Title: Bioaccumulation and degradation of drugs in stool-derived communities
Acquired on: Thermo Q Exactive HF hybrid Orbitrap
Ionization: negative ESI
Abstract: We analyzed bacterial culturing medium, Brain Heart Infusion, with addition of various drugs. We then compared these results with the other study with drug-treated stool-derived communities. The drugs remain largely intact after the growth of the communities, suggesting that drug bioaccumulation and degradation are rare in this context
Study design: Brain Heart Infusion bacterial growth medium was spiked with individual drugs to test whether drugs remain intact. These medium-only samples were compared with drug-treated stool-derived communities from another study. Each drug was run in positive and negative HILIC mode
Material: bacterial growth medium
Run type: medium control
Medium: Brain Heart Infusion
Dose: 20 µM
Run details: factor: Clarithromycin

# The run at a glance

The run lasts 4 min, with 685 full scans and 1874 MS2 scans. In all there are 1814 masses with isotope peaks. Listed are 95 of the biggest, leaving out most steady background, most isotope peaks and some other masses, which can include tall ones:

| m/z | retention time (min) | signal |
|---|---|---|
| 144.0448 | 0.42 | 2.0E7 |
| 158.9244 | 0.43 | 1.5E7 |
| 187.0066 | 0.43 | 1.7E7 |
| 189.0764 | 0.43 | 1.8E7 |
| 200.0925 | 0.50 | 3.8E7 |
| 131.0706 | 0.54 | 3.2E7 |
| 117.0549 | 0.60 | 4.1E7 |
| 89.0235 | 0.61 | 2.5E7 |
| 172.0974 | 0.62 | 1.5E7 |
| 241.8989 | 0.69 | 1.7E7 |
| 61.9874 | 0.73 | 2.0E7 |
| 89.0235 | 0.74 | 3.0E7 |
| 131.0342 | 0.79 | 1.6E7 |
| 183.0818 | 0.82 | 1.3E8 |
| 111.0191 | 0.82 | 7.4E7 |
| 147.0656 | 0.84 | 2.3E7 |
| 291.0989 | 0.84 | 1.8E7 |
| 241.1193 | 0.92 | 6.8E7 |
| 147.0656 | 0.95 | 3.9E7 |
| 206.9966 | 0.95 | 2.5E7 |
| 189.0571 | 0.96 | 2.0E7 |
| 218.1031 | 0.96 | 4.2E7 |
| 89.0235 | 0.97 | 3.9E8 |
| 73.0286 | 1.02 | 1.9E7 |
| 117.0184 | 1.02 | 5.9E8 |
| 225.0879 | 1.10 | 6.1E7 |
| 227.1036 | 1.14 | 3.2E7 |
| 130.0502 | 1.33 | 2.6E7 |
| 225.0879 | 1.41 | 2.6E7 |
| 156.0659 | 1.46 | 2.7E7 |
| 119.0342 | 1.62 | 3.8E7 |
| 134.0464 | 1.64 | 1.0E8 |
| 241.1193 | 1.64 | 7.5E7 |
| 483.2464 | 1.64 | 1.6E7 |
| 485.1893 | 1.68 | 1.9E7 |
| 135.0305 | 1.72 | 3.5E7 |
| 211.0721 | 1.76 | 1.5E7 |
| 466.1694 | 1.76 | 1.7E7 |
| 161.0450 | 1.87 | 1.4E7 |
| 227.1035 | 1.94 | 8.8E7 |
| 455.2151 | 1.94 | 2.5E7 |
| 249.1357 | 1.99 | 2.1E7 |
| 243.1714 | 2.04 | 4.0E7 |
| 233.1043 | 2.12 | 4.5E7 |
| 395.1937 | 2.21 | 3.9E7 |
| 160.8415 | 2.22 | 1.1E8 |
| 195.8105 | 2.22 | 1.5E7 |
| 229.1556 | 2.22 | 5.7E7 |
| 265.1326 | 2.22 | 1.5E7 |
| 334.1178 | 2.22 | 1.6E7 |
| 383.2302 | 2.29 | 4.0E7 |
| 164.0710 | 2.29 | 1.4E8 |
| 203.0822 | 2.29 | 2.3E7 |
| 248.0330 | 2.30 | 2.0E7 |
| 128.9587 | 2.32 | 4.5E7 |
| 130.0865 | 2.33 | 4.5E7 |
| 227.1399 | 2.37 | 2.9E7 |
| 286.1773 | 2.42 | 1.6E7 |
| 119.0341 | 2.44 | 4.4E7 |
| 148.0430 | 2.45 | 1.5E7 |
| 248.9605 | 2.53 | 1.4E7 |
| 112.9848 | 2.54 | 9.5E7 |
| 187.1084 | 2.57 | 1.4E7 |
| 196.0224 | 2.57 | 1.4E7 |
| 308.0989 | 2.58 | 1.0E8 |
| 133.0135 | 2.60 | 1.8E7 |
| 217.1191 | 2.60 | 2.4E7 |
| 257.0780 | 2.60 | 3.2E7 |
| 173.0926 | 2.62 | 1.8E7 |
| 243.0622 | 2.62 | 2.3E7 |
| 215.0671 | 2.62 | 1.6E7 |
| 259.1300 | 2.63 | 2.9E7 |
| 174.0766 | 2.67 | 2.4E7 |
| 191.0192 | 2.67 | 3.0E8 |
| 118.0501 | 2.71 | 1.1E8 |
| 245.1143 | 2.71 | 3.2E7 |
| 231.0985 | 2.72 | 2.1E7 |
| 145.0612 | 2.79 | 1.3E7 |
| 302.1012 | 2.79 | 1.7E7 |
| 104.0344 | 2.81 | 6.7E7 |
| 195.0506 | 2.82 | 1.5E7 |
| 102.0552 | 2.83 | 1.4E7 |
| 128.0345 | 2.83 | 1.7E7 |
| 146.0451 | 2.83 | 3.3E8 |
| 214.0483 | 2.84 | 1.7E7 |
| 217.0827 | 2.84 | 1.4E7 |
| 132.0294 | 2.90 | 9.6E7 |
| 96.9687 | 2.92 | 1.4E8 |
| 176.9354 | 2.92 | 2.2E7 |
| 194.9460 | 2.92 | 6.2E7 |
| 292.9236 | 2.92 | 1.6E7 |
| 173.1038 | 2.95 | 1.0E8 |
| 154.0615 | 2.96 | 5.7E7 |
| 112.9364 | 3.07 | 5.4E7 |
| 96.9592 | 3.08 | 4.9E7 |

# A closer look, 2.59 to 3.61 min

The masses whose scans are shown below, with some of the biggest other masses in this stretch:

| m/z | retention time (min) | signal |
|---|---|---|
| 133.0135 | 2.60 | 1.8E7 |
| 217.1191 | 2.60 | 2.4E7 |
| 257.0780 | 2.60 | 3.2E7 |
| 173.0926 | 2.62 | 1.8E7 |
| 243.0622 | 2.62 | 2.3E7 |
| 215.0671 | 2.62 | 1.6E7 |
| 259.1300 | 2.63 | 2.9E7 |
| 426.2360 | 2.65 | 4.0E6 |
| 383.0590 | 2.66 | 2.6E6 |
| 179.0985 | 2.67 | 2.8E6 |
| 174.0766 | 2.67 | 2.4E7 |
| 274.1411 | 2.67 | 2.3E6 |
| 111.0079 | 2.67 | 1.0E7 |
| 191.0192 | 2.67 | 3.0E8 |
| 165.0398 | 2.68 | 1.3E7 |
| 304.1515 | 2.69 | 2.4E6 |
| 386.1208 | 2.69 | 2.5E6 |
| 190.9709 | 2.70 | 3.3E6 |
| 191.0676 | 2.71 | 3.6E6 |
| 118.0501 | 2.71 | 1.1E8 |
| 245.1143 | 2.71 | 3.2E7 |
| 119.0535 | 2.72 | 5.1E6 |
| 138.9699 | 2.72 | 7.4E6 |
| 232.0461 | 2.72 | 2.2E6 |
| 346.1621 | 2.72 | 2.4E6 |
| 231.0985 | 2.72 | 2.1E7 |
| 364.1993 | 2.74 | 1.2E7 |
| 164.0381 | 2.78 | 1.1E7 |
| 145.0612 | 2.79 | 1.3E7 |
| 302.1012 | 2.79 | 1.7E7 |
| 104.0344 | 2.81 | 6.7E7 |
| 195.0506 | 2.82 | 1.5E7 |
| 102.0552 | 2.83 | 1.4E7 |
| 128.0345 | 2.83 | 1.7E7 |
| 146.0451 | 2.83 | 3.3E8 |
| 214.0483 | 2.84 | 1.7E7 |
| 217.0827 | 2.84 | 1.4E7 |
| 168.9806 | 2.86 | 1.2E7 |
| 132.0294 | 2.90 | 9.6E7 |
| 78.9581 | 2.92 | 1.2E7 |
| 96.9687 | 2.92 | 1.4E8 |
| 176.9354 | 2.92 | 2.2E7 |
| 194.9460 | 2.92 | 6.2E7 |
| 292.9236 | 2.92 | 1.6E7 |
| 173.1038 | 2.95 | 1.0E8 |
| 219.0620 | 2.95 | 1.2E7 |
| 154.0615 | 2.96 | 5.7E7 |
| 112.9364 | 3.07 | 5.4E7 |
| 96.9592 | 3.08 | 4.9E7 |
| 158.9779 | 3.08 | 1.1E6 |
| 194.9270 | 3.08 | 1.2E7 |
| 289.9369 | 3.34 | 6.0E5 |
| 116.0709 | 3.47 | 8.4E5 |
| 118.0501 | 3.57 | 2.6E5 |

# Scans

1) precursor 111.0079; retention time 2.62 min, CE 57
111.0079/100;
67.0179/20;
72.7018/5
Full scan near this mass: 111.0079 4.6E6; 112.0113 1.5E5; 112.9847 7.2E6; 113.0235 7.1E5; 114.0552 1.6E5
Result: Likely formula C5H4O3 ([M-H]-, ion C5H3O3-). A better scan would help confirm this. Estimated probability 0.92.
Chance of each structure for C5H4O3 [M-H]-:
  Citraconic anhydride, CC1=CC(=O)OC1=O: 8%
  2-Furoic acid, O=C(O)c1ccco1: 5%
  4-hydroxy-5-methylidenefuran-2-one, C=C1OC(=O)C=C1O: 4%
  3-Furoic acid, O=C(O)c1ccoc1: 3%
  something else: 80%
Fragment ions:
  m/z 67.0179 C4H3O-
  m/z 111.0079 C5H3O3- (precursor)

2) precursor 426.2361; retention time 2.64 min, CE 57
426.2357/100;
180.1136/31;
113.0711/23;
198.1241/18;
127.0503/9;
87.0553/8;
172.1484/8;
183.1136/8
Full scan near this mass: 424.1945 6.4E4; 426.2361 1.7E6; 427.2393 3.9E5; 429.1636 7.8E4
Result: No confident match or formula.

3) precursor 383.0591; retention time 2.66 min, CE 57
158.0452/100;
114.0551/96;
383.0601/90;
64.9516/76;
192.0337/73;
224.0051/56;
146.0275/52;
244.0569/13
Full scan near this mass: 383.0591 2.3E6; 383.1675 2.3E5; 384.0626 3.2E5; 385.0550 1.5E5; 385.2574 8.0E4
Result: Candidate ion formulas, none certain: C12H19N2O8S2-, score 0.28.

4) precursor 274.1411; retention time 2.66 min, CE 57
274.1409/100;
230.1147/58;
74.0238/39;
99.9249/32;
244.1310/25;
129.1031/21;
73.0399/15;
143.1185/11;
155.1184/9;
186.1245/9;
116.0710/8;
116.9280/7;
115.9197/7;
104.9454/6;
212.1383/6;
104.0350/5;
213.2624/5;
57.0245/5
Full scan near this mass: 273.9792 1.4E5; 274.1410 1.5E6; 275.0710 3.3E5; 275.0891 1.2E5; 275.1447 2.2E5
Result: Likely formula C11H21N3O5 ([M-H]-, ion C11H20N3O5-).

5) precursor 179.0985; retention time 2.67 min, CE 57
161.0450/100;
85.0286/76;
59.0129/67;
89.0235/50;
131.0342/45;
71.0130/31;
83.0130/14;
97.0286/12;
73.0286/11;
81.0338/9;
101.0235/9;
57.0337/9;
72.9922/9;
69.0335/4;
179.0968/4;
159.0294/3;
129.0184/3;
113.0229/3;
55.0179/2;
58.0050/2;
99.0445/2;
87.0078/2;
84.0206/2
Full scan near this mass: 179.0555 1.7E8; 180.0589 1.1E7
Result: Unknown. The spectrum may be mixed.

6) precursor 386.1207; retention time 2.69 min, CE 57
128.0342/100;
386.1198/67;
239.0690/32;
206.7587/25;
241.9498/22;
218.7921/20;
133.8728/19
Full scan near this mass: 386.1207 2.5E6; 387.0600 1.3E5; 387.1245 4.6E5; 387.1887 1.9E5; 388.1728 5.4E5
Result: The ion is C15H20N3O9-. A better scan would help confirm this. Estimated probability 0.97.
Fragment ions:
  m/z 128.0342 C5H6NO3-
  m/z 386.1198 C15H20N3O9- (precursor)

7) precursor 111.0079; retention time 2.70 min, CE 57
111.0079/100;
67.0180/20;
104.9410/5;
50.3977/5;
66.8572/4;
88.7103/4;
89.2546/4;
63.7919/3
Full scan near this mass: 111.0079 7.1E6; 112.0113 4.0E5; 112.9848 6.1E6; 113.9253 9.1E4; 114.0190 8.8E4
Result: Likely formula C5H4O3 ([M-H]-, ion C5H3O3-).

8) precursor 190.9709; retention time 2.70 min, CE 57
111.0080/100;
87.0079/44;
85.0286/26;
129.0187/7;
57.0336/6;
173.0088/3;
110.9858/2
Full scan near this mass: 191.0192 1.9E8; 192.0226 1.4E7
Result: Not annotated. The spectrum may be mixed.

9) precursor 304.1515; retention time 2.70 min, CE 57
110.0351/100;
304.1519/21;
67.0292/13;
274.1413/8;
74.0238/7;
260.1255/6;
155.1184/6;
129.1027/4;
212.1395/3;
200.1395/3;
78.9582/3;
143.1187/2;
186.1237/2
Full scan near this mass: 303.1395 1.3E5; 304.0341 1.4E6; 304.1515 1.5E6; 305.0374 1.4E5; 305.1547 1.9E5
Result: Ion formula probably C12H22N3O6-. Estimated probability 0.51.
Fragment ions:
  m/z 67.0292 C3H3N2-
  m/z 74.0238 C2H4NO2-
  m/z 110.0351 C4H4N3O-
  m/z 155.1184 C8H15N2O-
  m/z 274.1413 C11H20N3O5-
  m/z 304.1519 C12H22N3O6- (precursor)

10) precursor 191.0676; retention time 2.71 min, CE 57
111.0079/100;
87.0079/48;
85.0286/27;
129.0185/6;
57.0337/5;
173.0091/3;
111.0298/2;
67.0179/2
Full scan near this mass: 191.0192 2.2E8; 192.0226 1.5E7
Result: Ion formula probably C6H11N2O5-. Estimated probability 0.80. The spectrum may be mixed.
Fragment ions:
  m/z 57.0337 C3H5O-
  m/z 85.0286 C4H5O2-
  m/z 87.0079 C3H3O3-
  m/z 111.0079 C5H3O3-
  m/z 129.0185 C5H5O4-

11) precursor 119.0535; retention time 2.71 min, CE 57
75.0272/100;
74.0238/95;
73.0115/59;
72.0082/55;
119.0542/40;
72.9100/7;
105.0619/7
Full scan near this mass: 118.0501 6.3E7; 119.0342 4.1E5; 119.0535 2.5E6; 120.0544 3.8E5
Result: Ion formula probably C4H8NO3-. The selected precursor is its M+1 isotope peak.

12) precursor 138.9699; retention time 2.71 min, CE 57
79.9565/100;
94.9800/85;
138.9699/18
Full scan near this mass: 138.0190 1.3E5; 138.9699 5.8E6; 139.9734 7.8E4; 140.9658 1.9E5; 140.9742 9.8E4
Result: [M-H]- of C2H4O5S, probably Sulfoacetic acid, O=C(O)CS(=O)(=O)O. Estimated probability 0.80.
Chance of each structure for C2H4O5S [M-H]-:
  Sulfoacetic acid, O=C(O)CS(=O)(=O)O: 80%
  something else: 20%
Fragment ions:
  m/z 94.9800 CH3O3S-
  m/z 138.9699 C2H3O5S- (precursor)

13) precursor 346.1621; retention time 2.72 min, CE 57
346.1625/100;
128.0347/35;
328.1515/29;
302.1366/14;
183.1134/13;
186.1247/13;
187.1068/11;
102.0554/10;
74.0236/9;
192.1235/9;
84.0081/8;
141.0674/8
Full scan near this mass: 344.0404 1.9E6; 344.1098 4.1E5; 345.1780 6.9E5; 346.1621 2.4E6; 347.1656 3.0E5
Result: Likely formula C14H25N3O7 ([M-H]-, ion C14H24N3O7-). A better scan would help confirm this. Estimated probability 0.89.
Fragment ions:
  m/z 74.0236 C2H4NO2-
  m/z 84.0081 C3H2NO2-
  m/z 102.0554 C4H8NO2-
  m/z 128.0347 C5H6NO3-
  m/z 141.0674 C6H9N2O2-
  m/z 183.1134 C9H15N2O2-
  m/z 187.1068 C8H15N2O3-
  m/z 192.1235 C8H18NO4-
  m/z 328.1515 C14H22N3O6-
  m/z 346.1625 C14H24N3O7- (precursor)

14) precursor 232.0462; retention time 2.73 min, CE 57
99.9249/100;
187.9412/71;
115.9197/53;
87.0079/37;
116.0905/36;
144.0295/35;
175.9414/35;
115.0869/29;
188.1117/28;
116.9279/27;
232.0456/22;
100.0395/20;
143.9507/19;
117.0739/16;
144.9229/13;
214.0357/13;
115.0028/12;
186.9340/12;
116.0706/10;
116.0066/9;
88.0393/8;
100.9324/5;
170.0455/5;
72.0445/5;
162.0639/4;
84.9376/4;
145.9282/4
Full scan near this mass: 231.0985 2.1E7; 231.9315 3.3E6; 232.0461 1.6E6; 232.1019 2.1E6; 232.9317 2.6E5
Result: The ion is C8H10NO7-. Much of the strong signal is not assigned to this ion. The spectrum may be mixed.

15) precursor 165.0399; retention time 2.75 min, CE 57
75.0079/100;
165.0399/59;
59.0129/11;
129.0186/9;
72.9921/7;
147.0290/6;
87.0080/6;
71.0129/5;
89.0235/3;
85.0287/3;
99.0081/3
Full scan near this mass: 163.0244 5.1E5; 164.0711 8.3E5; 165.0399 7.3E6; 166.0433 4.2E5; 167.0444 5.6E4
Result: [M-H]- of C5H10O6, probably Xylonic acid, O=C(O)C(O)C(O)C(O)CO. Estimated probability 0.78.
Chance of each structure for C5H10O6 [M-H]-:
  Xylonic acid, O=C(O)C(O)C(O)C(O)CO: 78%
  something else: 22%
Fragment ions:
  m/z 59.0129 C2H3O2- acetate or sugar cross-ring ion
  m/z 71.0129 C3H3O2-
  m/z 72.9921 C2HO3-
  m/z 75.0079 C2H3O3-
  m/z 87.0080 C3H3O3-
  m/z 129.0186 C5H5O4-
  m/z 147.0290 C5H7O5-
  m/z 165.0399 C5H9O6- (precursor)

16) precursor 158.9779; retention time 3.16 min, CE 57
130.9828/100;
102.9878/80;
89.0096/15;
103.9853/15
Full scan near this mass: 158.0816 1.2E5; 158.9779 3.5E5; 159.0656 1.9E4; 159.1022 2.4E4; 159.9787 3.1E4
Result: Probably not a sample metabolite as such: magnesium adduct ion, MgC3H3O6-. A better scan would help confirm this. Estimated probability 0.84.

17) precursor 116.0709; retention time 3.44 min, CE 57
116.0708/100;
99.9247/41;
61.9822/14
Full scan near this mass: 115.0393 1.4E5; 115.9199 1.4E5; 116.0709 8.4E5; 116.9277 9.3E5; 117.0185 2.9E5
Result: Ion formula probably C5H10NO2-. A better scan would help confirm this.

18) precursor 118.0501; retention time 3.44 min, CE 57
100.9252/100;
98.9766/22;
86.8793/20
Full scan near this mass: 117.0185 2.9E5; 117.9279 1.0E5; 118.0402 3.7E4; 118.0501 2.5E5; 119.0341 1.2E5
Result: Ion formula probably C4H8NO3-.

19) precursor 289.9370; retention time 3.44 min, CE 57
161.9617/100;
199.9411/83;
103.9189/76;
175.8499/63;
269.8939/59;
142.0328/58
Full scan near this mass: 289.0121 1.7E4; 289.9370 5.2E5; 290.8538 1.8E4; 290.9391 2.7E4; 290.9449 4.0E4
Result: Reads as inorganic or metal-containing ion. A better scan would help confirm this. Estimated probability 0.78.

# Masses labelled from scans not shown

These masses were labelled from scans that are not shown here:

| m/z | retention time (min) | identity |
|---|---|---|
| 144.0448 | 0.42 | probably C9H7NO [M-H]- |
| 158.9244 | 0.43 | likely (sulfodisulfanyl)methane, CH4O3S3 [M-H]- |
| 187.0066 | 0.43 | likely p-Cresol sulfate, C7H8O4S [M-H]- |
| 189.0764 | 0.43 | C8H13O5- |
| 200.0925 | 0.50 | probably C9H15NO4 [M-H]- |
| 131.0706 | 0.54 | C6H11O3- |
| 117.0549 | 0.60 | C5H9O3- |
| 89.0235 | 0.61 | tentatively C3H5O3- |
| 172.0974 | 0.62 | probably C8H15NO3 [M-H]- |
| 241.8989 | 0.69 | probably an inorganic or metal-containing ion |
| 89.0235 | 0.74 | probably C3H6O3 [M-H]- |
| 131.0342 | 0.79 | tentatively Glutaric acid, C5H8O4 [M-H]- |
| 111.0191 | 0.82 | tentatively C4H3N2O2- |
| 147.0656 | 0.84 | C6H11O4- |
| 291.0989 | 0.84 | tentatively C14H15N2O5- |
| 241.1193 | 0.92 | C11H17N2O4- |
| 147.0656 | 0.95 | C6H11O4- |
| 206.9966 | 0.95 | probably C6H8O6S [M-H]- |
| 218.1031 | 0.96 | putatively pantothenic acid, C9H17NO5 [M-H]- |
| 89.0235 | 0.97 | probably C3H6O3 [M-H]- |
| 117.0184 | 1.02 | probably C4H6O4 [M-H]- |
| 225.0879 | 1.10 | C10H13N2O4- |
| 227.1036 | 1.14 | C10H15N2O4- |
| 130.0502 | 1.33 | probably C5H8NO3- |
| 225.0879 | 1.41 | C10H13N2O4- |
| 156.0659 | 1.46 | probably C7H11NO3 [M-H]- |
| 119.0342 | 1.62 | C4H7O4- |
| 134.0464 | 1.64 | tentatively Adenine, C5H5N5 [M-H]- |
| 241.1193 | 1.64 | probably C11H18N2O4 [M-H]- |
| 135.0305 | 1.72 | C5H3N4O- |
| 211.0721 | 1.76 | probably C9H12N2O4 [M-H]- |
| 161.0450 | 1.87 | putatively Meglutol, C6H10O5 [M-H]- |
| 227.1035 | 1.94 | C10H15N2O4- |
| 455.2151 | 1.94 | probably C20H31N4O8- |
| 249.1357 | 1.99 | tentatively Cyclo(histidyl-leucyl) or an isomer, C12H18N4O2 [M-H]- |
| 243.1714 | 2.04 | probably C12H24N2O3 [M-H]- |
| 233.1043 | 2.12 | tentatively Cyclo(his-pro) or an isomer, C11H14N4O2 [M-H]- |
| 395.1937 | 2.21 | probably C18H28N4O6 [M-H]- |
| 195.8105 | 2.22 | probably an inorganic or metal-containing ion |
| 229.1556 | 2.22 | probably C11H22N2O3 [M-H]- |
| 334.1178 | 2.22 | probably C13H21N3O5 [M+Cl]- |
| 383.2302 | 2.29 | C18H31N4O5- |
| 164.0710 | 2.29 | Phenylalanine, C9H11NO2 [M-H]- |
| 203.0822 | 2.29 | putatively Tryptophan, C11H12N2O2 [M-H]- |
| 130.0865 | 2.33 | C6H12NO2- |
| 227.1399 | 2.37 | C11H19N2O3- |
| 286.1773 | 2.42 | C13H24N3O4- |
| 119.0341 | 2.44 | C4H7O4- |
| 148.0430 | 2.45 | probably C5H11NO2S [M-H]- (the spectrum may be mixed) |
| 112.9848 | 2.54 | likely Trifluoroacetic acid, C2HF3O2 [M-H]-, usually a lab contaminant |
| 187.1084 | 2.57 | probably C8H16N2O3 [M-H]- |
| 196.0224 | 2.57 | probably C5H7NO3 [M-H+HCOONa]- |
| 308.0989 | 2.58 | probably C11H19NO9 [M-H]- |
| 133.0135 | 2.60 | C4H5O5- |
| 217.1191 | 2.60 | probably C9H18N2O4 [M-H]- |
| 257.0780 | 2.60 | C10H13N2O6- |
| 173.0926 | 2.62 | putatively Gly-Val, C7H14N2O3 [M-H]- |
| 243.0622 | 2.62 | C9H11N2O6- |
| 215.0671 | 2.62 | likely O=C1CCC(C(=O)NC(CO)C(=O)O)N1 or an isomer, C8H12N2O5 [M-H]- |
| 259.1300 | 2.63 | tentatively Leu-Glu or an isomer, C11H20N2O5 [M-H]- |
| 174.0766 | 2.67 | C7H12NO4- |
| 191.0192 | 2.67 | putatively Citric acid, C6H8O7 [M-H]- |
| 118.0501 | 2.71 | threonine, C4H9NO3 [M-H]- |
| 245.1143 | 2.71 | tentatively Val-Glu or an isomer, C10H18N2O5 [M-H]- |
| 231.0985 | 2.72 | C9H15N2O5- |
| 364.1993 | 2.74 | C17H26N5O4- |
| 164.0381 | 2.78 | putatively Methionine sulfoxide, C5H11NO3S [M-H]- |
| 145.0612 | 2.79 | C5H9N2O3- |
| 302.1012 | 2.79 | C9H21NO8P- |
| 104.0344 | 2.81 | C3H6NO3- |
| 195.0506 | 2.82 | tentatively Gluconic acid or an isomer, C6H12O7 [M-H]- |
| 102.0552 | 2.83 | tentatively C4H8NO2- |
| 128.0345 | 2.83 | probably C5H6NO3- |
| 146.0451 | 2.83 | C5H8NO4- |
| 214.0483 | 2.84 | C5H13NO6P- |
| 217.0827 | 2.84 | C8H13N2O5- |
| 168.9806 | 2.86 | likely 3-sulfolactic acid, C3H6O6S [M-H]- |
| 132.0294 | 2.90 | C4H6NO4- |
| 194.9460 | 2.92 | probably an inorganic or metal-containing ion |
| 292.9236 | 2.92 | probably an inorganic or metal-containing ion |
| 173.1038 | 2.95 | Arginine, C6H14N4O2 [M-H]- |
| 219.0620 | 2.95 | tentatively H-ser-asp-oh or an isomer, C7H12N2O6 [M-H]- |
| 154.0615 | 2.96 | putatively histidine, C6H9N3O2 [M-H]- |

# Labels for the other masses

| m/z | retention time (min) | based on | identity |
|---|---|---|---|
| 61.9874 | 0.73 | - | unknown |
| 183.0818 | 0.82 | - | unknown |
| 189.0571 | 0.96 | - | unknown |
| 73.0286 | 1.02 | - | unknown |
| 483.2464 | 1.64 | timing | probably [2M-H]- of the molecule that gives 241.1193 (C11H18N2O4) |
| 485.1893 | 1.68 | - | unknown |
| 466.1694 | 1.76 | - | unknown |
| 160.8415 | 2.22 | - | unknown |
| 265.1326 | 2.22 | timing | probably [M+Cl]- of the molecule that gives 229.1556 (C11H22N2O3) |
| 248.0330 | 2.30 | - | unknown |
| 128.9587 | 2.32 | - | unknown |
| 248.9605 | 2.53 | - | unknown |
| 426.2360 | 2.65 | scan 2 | unknown |
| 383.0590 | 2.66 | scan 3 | unknown |
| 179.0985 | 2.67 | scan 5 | unknown |
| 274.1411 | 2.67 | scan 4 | probably C11H21N3O5 [M-H]- |
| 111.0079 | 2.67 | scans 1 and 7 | probably C5H4O3 [M-H]- |
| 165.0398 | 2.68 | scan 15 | likely Xylonic acid, C5H10O6 [M-H]- |
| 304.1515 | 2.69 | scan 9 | tentatively C12H22N3O6- |
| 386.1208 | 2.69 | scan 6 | probably C15H20N3O9- |
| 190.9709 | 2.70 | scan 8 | unknown |
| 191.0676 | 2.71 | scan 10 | tentatively C6H11N2O5- (the spectrum may be mixed) |
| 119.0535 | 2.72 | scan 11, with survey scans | probably an isotope peak of 118.0501 |
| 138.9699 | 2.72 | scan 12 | likely Sulfoacetic acid, C2H4O5S [M-H]- |
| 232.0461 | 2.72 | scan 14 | probably C8H10NO7- (the spectrum may be mixed) |
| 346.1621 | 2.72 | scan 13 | probably C14H25N3O7 [M-H]- |
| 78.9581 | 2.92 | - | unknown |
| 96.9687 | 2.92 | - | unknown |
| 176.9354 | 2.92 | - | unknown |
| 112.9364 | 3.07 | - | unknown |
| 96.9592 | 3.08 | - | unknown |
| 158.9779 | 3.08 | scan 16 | probably a magnesium adduct ion |
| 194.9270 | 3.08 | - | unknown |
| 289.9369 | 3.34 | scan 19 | probably an inorganic or metal-containing ion |
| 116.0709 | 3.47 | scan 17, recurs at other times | tentatively C5H10NO2- (perhaps background, or a peak's tail) |
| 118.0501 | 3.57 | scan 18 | tentatively C4H8NO3- |

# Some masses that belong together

- At 1.64 min, 2 masses probably come from one molecule, C11H18N2O4: 241.1193 [M-H]- and 483.2464 [2M-H]-.
- At 2.22 min, 2 masses probably come from one molecule, C11H22N2O3: 229.1556 [M-H]- and 265.1326 [M+Cl]-.